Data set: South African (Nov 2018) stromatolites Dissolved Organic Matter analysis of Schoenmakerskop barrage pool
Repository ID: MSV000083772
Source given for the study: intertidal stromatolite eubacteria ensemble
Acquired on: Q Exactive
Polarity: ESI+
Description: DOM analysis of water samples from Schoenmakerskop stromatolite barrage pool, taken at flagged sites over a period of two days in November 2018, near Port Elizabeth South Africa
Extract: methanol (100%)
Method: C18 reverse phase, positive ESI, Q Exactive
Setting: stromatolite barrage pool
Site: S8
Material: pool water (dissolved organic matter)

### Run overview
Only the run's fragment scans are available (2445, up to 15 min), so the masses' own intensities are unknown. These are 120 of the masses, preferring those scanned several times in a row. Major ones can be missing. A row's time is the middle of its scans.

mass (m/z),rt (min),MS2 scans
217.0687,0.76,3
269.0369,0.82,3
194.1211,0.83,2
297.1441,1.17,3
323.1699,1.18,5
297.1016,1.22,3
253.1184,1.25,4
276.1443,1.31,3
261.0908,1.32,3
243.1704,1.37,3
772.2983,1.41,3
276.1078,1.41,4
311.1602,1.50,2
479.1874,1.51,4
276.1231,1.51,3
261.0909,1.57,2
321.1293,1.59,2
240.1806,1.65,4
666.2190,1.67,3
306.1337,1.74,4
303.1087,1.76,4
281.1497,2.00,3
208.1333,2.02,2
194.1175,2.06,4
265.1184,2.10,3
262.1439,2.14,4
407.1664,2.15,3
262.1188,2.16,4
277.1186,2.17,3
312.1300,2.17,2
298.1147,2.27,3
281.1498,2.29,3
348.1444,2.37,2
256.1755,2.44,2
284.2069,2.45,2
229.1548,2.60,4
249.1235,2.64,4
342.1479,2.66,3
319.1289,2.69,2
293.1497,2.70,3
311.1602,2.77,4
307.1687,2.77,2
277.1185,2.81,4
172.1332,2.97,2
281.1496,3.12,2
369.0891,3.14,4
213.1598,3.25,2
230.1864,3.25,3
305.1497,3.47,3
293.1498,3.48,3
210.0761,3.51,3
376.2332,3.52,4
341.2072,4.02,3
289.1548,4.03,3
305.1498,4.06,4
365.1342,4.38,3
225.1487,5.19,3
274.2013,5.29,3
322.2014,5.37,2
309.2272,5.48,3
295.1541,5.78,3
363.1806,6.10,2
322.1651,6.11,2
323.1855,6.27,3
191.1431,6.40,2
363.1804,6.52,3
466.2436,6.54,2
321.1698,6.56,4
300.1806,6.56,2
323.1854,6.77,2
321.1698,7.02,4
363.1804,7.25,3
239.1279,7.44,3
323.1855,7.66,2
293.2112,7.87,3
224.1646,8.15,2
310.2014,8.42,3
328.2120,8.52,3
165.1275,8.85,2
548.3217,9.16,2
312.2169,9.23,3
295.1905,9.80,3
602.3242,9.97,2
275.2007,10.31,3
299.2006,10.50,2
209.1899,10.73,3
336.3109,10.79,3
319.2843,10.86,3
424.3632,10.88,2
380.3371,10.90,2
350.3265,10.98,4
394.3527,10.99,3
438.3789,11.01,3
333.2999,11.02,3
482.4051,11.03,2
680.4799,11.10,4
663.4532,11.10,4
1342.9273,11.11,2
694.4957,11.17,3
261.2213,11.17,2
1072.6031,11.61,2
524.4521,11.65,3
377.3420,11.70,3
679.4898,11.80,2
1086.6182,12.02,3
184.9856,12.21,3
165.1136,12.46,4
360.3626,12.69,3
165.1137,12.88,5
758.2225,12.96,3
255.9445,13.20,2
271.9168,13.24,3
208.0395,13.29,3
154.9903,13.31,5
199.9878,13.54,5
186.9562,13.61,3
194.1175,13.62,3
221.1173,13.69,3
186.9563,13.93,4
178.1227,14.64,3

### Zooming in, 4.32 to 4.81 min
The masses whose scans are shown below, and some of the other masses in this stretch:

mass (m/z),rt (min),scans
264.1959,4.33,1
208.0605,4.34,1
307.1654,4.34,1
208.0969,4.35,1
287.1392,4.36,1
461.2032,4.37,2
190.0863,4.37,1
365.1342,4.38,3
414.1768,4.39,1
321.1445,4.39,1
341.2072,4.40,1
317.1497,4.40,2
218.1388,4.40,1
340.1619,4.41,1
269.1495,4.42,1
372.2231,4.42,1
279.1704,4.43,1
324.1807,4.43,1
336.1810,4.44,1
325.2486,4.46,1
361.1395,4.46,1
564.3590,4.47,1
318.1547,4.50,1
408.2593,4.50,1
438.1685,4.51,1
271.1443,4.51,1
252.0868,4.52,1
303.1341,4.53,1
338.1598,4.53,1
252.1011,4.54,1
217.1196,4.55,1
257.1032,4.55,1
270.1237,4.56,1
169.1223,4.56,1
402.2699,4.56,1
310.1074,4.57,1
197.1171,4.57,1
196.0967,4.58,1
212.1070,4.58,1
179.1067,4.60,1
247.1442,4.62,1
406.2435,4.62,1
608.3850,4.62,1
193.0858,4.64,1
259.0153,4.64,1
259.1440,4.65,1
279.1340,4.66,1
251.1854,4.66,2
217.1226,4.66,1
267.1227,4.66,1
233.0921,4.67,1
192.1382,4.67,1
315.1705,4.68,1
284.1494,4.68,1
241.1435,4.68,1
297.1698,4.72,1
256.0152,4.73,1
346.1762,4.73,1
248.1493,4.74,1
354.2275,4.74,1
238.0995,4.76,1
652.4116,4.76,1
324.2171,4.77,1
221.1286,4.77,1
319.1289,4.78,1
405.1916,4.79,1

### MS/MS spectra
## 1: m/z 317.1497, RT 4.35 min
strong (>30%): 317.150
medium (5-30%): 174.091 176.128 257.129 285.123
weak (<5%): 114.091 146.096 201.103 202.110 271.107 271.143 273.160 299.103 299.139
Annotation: Composition C17H21N2O4+; not identified further. Confidence 0.95.
Fragment ions: 114.091: C6H12NO+ | 146.096: C10H12N+ | 174.091: C11H12NO+ | 257.129: C15H17N2O2+ loss of C2H4O2 | 271.107: C15H15N2O3+ loss of C2H6O | 271.143: C16H19N2O2+ loss of CH2O2 | 273.160: C16H21N2O2+ loss of CO2 | 285.123: C16H17N2O3+ loss of CH4O | 299.139: C17H19N2O3+ loss of H2O | 317.150: precursor

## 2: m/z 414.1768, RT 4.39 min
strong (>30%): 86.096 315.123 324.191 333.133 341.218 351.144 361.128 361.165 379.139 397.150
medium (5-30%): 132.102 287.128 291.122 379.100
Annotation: Composition C19H28NO9+; not identified further. Confidence 0.98.
Fragment ions: 287.128: C17H19O4+ | 291.122: C16H19O5+ | 315.123: C18H19O5+ | 333.133: C18H21O6+ | 351.144: C18H23O7+ loss of CH5NO2 | 361.128: C19H21O7+ loss of 2 H2O + NH3 | 379.139: C19H23O8+ loss of H2O + NH3 | 397.150: C19H25O9+ loss of NH3

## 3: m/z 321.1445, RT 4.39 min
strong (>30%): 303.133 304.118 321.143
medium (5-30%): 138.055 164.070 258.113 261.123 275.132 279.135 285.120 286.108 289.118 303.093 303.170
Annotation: Composition C16H21N2O5+; not identified further. Confidence 0.98.
Fragment ions: 138.055: C7H8NO2+ | 164.070: C9H10NO2+ | 258.113: C15H16NO3+ loss of CH5NO2 | 261.123: C14H17N2O3+ loss of C2H4O2 | 279.135: C14H19N2O4+ loss of C2H2O | 286.108: C16H16NO4+ loss of H2O + NH3 | 289.118: C15H17N2O4+ loss of CH4O | 303.133: C16H19N2O4+ loss of H2O | 304.118: C16H18NO5+ loss of NH3 | 321.143: precursor

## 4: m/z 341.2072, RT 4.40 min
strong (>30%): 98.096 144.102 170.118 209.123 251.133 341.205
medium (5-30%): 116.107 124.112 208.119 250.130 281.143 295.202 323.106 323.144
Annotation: [M+H]+ of C17H28N2O5: Perindoprilat, CCCC(NC(C)C(=O)N1C(C(=O)O)CC2CCCCC21)C(=O)O, or an isomer much like it. Confidence 0.92. Likely class: Carboxylic acids and derivatives.
Fragment ions: 98.096: C6H12N+ | 116.107: C6H14NO+ | 124.112: C8H14N+ | 144.102: C7H14NO2+ | 170.118: C9H16NO2+ | 295.202: C16H27N2O3+ loss of CH2O2 | 341.205: precursor

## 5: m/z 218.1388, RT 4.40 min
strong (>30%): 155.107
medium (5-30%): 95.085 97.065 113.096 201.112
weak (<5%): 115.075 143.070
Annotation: Composition C10H20NO4+; not identified further. Confidence 1.00.
Fragment ions: 95.085: C7H11+ | 97.065: C6H9O+ | 113.096: C7H13O+ | 115.075: C6H11O2+ | 143.070: C7H11O3+ loss of C3H9NO | 155.107: C9H15O2+ loss of CH5NO2 | 201.112: C10H17O4+ loss of NH3

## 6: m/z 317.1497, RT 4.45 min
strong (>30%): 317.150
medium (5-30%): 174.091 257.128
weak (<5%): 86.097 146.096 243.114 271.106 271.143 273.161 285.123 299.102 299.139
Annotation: Composition C17H21N2O4+; not identified further. Confidence 0.99.
Fragment ions: 86.097: C5H12N+ | 146.096: C10H12N+ | 174.091: C11H12NO+ | 257.128: C15H17N2O2+ loss of C2H4O2 | 285.123: C16H17N2O3+ loss of CH4O | 299.139: C17H19N2O3+ loss of H2O | 317.150: precursor

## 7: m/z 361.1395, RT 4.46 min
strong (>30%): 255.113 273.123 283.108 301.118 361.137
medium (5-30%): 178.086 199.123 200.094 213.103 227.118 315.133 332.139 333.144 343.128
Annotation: C18H21N2O6+; most likely C18H20N2O6 as [M+H]+. No structure assigned. Confidence 0.96.
Ranked candidates for C18H20N2O6 [M+H]+: CC1=C(CCC(=O)O)C(=Cc2[nH]c(C=O)c(C)c2CCC(=O)O)NC1=O (in silico), p=0.09 | Cc1c(-c2[nH]c(C=O)c(CCC(=O)O)c2C)[nH]c(C=O)c1CCC(=O)O (in silico), p=0.03 | Cc1c(C=O)[nH]c(-c2[nH]c(C=O)c(C)c2CCC(=O)O)c1CCC(=O)O (in silico), p=0.03 | other, p=0.85
Fragment ions: 178.086: C10H12NO2+ | 199.123: C13H15N2+ | 213.103: C13H13N2O+ | 227.118: C14H15N2O+ | 255.113: C15H15N2O2+ | 273.123: C15H17N2O3+ loss of C3H4O3 | 283.108: C16H15N2O3+ loss of C2H6O3 | 301.118: C16H17N2O4+ loss of C2H4O2 | 315.133: C17H19N2O4+ loss of CH2O2 | 333.144: C17H21N2O5+ loss of CO | 343.128: C18H19N2O5+ loss of H2O | 361.137: precursor

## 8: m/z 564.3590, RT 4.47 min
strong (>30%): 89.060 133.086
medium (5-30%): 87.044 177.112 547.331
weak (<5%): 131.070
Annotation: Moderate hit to dodecaethylene glycol, OCCOCCOCCOCCOCCOCCOCCOCCOCCOCCOCCOCCO; C24H50O13 as [M+NH4]+. The formula is firmer than the structure. Class: Organooxygen compounds.
Fragment ions: 87.044: C4H7O2+ | 89.060: C4H9O2+ | 131.070: C6H11O3+ | 177.112: C8H17O4+ | 547.331: C24H51O13+ loss of NH3

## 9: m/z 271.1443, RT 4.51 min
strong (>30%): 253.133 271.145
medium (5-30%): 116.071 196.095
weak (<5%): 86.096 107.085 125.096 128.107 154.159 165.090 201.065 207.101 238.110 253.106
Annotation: Ion formula probably C16H19N2O2+. Confidence 0.86.
Fragment ions: 86.096: C5H12N+ | 107.085: C8H11+ | 116.071: C5H10NO2+ | 125.096: C8H13O+ | 128.107: C7H14NO+ | 165.090: C10H13O2+ | 201.065: C11H9N2O2+ loss of C5H10 | 253.133: C16H17N2O+ loss of H2O | 271.145: precursor

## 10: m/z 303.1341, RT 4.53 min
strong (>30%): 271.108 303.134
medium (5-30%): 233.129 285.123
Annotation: C16H19N2O4+; most likely C16H18N2O4 as [M+H]+. No structure assigned. Confidence 0.77.
Fragment ions: 233.129: C13H17N2O2+ loss of C3H2O2 | 271.108: C15H15N2O3+ loss of CH4O | 285.123: C16H17N2O3+ loss of H2O | 303.134: precursor

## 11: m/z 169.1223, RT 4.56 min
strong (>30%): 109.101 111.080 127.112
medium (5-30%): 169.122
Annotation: Composition C10H17O2+; not identified further. Confidence 1.00.
Fragment ions: 109.101: C8H13+ loss of C2H4O2 | 111.080: C7H11O+ loss of C3H6O | 127.112: C8H15O+ loss of C2H2O | 169.122: precursor

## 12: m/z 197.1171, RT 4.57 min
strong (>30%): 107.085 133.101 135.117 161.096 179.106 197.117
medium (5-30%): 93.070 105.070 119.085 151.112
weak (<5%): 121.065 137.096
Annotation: [M+H]+ of Loliolide (C11H16O3); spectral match. CC1(C)CC(O)CC2(C)OC(=O)C=C12.
Fragment ions: 93.070: C7H9+ | 105.070: C8H9+ loss of C3H8O3 | 107.085: C8H11+ loss of C3H6O3 | 119.085: C9H11+ loss of C2H6O3 | 121.065: C8H9O+ loss of C3H8O2 | 135.117: C10H15+ loss of CH2O3 | 137.096: C9H13O+ loss of C2H4O2 | 151.112: C10H15O+ loss of CH2O2 | 161.096: C11H13O+ loss of 2 H2O | 179.106: C11H15O2+ loss of H2O | 197.117: precursor

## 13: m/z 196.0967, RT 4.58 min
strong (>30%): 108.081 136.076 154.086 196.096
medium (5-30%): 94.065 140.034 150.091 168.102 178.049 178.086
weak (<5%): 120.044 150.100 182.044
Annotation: Composition C10H14NO3+; not identified further. Confidence 1.00.
Fragment ions: 94.065: C6H8N+ | 108.081: C7H10N+ loss of C3H4O3 | 120.044: C7H6NO+ loss of C3H8O2 | 136.076: C8H10NO+ loss of C2H4O2 | 140.034: C6H6NO3+ loss of C4H8 | 150.091: C9H12NO+ loss of CH2O2 | 154.086: C8H12NO2+ loss of C2H2O | 168.102: C9H14NO2+ loss of CO | 178.086: C10H12NO2+ loss of H2O | 196.096: precursor

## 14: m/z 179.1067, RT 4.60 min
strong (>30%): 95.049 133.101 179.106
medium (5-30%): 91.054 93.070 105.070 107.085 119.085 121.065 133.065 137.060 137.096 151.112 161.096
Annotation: Composition C11H15O2+; not identified further. Confidence 1.00.
Fragment ions: 91.054: C7H7+ loss of C4H8O2 | 93.070: C7H9+ loss of C4H6O2 | 95.049: C6H7O+ loss of C5H8O | 105.070: C8H9+ loss of C3H6O2 | 107.085: C8H11+ loss of C3H4O2 | 119.085: C9H11+ loss of C2H4O2 | 121.065: C8H9O+ loss of C3H6O | 133.065: C9H9O+ loss of C2H6O | 137.060: C8H9O2+ loss of C3H6 | 137.096: C9H13O+ loss of C2H2O | 151.112: C10H15O+ loss of CO | 161.096: C11H13O+ loss of H2O | 179.106: precursor

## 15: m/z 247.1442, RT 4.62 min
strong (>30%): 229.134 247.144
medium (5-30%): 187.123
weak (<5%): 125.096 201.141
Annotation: Composition C14H19N2O2+; not identified further. Confidence 1.00. Likely class: Benzimidazoles.
Fragment ions: 125.096: C8H13O+ | 187.123: C12H15N2+ loss of C2H4O2 | 229.134: C14H17N2O+ loss of H2O | 247.144: precursor

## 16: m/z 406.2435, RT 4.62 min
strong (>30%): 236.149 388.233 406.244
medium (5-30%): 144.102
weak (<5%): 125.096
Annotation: C19H36NO8+; most likely C19H35NO8 as [M+H]+. No structure assigned. Confidence 0.98. Likely class: Fatty Acyls.
Fragment ions: 125.096: C8H13O+ | 144.102: C7H14NO2+ | 236.149: C10H22NO5+ | 388.233: C19H34NO7+ loss of H2O | 406.244: precursor

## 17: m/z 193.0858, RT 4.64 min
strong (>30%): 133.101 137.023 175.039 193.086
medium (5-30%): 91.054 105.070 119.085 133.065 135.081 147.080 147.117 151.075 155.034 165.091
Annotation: Composition C11H13O3+; not identified further. Confidence 1.00.
Fragment ions: 91.054: C7H7+ | 105.070: C8H9+ loss of C3H4O3 | 119.085: C9H11+ loss of C2H2O3 | 133.065: C9H9O+ loss of C2H4O2 | 135.081: C9H11O+ loss of C2H2O2 | 137.023: C7H5O3+ loss of C4H8 | 147.080: C10H11O+ loss of CH2O2 | 151.075: C9H11O2+ loss of C2H2O | 165.091: C10H13O2+ loss of CO | 193.086: precursor

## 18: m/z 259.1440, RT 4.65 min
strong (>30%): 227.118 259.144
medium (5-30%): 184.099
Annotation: C15H19N2O2+; most likely C15H18N2O2 as [M+H]+. No structure assigned. Confidence 0.86.
Fragment ions: 227.118: C14H15N2O+ loss of CH4O | 259.144: precursor

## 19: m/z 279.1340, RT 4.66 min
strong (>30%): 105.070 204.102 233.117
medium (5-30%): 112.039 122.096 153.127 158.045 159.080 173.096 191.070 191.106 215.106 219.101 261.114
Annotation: C14H19N2O4+; most likely C14H18N2O4 as [M+H]+. No structure assigned. Confidence 0.98. Likely class: Carboxylic acids and derivatives.
Ranked candidates for C14H18N2O4 [M+H]+: 2-[[4-oxo-4-(2-phenylethylamino)butanoyl]amino]acetic acid, O=C(O)CNC(=O)CCC(=O)NCCc1ccccc1 (in silico), p=0.21 | other, p=0.79
Fragment ions: 105.070: C8H9+ | 112.039: C5H6NO2+ | 122.096: C8H12N+ | 153.127: C10H17O+ | 158.045: C6H8NO4+ | 159.080: C11H11O+ | 173.096: C12H13O+ | 191.070: C11H11O3+ loss of C3H8N2O | 191.106: C12H15O2+ loss of C2H4N2O2 | 204.102: C12H14NO2+ loss of C2H5NO2 | 219.101: C13H15O3+ loss of CH4N2O

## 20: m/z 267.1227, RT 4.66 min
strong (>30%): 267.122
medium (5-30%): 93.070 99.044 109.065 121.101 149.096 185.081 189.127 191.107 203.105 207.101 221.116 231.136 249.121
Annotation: Composition C14H19O5+; not identified further. Confidence 0.97.
Fragment ions: 93.070: C7H9+ | 99.044: C5H7O2+ | 109.065: C7H9O+ | 149.096: C10H13O+ | 185.081: C9H13O4+ loss of C5H6O | 189.127: C13H17O+ loss of CH2O4 | 191.107: C12H15O2+ loss of C2H4O3 | 207.101: C12H15O3+ loss of C2H4O2 | 221.116: C13H17O3+ loss of CH2O2 | 267.122: precursor

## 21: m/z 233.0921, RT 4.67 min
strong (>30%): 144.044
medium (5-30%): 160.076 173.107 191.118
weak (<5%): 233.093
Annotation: C12H13N2O3+; most likely C12H12N2O3 as [M+H]+. No structure assigned. Confidence 0.97.
Fragment ions: 144.044: C9H6NO+ loss of C3H7NO2 | 160.076: C10H10NO+ loss of C2H3NO2 | 233.093: precursor

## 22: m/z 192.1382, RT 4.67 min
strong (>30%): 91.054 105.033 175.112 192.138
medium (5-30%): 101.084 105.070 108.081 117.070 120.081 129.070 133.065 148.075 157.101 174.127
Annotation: C12H18NO+; most likely C12H17NO as [M+H]+. No structure assigned. Confidence 0.82.
Fragment ions: 91.054: C7H7+ | 105.033: C7H5O+ loss of C5H13N | 105.070: C8H9+ loss of C4H9NO | 108.081: C7H10N+ loss of C5H8O | 117.070: C9H9+ loss of C3H9NO | 120.081: C8H10N+ loss of C4H8O | 129.070: C10H9+ | 133.065: C9H9O+ loss of C3H9N | 148.075: C9H10NO+ loss of C3H8 | 157.101: C12H13+ loss of H2O + NH3 | 174.127: C12H16N+ loss of H2O | 175.112: C12H15O+ loss of NH3 | 192.138: precursor

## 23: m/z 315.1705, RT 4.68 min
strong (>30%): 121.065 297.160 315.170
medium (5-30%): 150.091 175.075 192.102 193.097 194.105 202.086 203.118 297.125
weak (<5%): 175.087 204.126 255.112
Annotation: C18H23N2O3+; most likely C18H22N2O3 as [M+H]+. No structure assigned. Confidence 0.73.
Fragment ions: 121.065: C8H9O+ | 150.091: C9H12NO+ | 175.075: C11H11O2+ | 175.087: C10H11N2O+ | 192.102: C11H14NO2+ | 193.097: C10H13N2O2+ | 194.105: C10H14N2O2+• | 202.086: C12H12NO2+ | 203.118: C12H15N2O+ | 255.112: C15H15N2O2+ loss of C3H8O | 297.160: C18H21N2O2+ loss of H2O | 315.170: precursor

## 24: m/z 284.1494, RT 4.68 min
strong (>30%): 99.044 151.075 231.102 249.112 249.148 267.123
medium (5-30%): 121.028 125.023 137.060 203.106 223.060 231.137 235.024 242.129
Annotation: Composition C14H22NO5+; not identified further. Confidence 1.00.
Fragment ions: 99.044: C5H7O2+ | 121.028: C7H5O2+ | 125.023: C6H5O3+ | 137.060: C8H9O2+ | 151.075: C9H11O2+ | 203.106: C13H15O2+ | 231.102: C14H15O3+ loss of 2 H2O + NH3 | 249.112: C14H17O4+ loss of H2O + NH3 | 267.123: C14H19O5+ loss of NH3

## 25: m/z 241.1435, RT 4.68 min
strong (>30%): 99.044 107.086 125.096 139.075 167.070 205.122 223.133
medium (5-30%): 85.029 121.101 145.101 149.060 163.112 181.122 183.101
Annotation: C13H21O4+; most likely C13H20O4 as [M+H]+. No structure assigned. Confidence 0.81.
Fragment ions: 85.029: C4H5O2+ | 99.044: C5H7O2+ | 107.086: C8H11+ | 125.096: C8H13O+ | 139.075: C8H11O2+ | 145.101: C11H13+ | 163.112: C11H15O+ loss of C2H6O3 | 167.070: C9H11O3+ loss of C4H10O | 181.122: C11H17O2+ loss of C2H4O2 | 183.101: C10H15O3+ loss of C3H6O | 205.122: C13H17O2+ loss of 2 H2O | 223.133: C13H19O3+ loss of H2O

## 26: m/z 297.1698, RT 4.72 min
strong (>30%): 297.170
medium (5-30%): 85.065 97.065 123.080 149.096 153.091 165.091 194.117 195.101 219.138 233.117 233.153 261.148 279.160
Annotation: Composition C16H25O5+; not identified further. Confidence 1.00.
Fragment ions: 85.065: C5H9O+ | 97.065: C6H9O+ | 123.080: C8H11O+ | 149.096: C10H13O+ | 153.091: C9H13O2+ | 165.091: C10H13O2+ | 195.101: C11H15O3+ | 219.138: C14H19O2+ loss of C2H6O3 | 233.117: C14H17O3+ | 233.153: C15H21O2+ loss of CH2O2 + H2O | 261.148: C16H21O3+ loss of 2 H2O | 279.160: C16H23O4+ loss of H2O | 297.170: precursor

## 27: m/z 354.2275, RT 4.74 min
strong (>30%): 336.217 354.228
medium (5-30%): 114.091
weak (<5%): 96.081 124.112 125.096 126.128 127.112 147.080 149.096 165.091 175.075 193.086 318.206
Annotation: C19H32NO5+; most likely C19H31NO5 as [M+H]+. No structure assigned. Confidence 0.96.
Fragment ions: 96.081: C6H10N+ | 114.091: C6H12NO+ | 124.112: C8H14N+ | 125.096: C8H13O+ | 126.128: C8H16N+ | 127.112: C8H15O+ | 147.080: C10H11O+ | 149.096: C10H13O+ | 165.091: C10H13O2+ | 175.075: C11H11O2+ | 193.086: C11H13O3+ | 318.206: C19H28NO3+ loss of 2 H2O | 336.217: C19H30NO4+ loss of H2O | 354.228: precursor

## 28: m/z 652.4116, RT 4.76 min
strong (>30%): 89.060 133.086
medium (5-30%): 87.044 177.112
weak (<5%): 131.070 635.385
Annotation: Tentative: HO-PEG14-OH (C28H58O15, [M+NH4]+), O(CCOCCOCCOCCOCCOCCOCCO)CCOCCOCCOCCOCCOCCOCCO, or a close isomer.
Fragment ions: 87.044: C4H7O2+ | 89.060: C4H9O2+ | 131.070: C6H11O3+ | 177.112: C8H17O4+ | 635.385: C28H59O15+ loss of NH3

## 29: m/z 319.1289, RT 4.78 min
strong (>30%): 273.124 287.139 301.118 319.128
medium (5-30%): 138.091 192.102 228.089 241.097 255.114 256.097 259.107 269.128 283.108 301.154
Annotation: C16H19N2O5+; most likely C16H18N2O5 as [M+H]+. No structure assigned. Confidence 0.87.
Fragment ions: 138.091: C8H12NO+ | 192.102: C11H14NO2+ | 241.097: C14H13N2O2+ loss of C2H6O3 | 256.097: C15H14NO3+ loss of CH5NO2 | 259.107: C14H15N2O3+ loss of C2H4O2 | 273.124: C15H17N2O3+ loss of CH2O2 | 283.108: C16H15N2O3+ loss of 2 H2O | 301.118: C16H17N2O4+ loss of H2O | 319.128: precursor

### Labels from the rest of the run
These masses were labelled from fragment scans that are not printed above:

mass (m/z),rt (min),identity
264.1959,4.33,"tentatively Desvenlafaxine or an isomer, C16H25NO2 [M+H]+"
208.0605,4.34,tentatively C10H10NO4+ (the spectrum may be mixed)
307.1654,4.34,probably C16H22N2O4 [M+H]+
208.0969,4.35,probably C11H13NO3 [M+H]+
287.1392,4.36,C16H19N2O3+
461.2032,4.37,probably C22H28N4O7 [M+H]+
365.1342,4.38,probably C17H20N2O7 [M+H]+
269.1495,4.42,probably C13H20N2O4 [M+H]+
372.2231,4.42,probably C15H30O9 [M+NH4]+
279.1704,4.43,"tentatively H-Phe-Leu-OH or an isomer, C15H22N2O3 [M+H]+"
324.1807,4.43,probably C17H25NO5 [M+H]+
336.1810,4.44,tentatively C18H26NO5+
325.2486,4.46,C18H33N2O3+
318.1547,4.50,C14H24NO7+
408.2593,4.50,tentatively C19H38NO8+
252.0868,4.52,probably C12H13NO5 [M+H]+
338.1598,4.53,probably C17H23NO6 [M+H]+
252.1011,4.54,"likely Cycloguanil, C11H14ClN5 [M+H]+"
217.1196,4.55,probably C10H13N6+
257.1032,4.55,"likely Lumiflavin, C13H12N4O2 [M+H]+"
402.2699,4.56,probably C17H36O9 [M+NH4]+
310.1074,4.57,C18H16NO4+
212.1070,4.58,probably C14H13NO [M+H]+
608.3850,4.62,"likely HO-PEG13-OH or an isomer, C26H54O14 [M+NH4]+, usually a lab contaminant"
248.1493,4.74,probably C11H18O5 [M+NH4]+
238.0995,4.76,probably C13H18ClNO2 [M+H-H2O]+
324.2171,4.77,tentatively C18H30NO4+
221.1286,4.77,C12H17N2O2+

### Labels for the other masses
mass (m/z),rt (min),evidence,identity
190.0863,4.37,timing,probably [M+H-H2O]+ of the molecule that gives 208.0969 (C11H13NO3)
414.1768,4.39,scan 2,C19H28NO9+
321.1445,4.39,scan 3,C16H21N2O5+
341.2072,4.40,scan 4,"Perindoprilat or an isomer, C17H28N2O5 [M+H]+"
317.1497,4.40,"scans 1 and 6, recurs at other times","C17H21N2O4+ (perhaps background, or a peak's tail)"
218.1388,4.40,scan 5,C10H20NO4+
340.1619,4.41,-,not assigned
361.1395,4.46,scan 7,probably C18H20N2O6 [M+H]+
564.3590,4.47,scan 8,"tentatively dodecaethylene glycol or an isomer, C24H50O13 [M+NH4]+, usually a lab contaminant"
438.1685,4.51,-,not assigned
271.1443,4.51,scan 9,tentatively C16H19N2O2+
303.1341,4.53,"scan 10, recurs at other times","probably C16H18N2O4 [M+H]+ (perhaps background, or a peak's tail)"
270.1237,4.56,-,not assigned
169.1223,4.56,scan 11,C10H17O2+
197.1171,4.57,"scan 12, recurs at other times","putatively Loliolide, C11H16O3 [M+H]+ (perhaps background, or a peak's tail)"
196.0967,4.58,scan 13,C10H14NO3+
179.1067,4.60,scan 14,C11H15O2+
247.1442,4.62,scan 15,C14H19N2O2+
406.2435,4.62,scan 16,probably C19H35NO8 [M+H]+
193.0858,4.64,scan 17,C11H13O3+
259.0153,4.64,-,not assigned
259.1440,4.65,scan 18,probably C15H18N2O2 [M+H]+
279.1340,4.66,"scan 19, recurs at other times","probably C14H18N2O4 [M+H]+ (perhaps background, or a peak's tail)"
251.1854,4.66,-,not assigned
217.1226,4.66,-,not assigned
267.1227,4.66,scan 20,C14H19O5+
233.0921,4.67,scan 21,probably C12H12N2O3 [M+H]+
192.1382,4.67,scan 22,probably C12H17NO [M+H]+
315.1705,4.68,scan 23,probably C18H22N2O3 [M+H]+
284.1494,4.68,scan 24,C14H22NO5+
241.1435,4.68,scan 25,probably C13H20O4 [M+H]+
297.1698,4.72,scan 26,C16H25O5+
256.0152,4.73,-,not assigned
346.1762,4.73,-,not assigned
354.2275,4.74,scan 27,probably C19H31NO5 [M+H]+
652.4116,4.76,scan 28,"tentatively HO-PEG14-OH or an isomer, C28H58O15 [M+NH4]+, usually a lab contaminant"
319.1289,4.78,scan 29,probably C16H18N2O5 [M+H]+
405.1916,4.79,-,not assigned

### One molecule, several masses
- At 4.35 min, 2 masses probably come from one molecule, C11H13NO3: 208.0969 [M+H]+ and 190.0863 [M+H-H2O]+.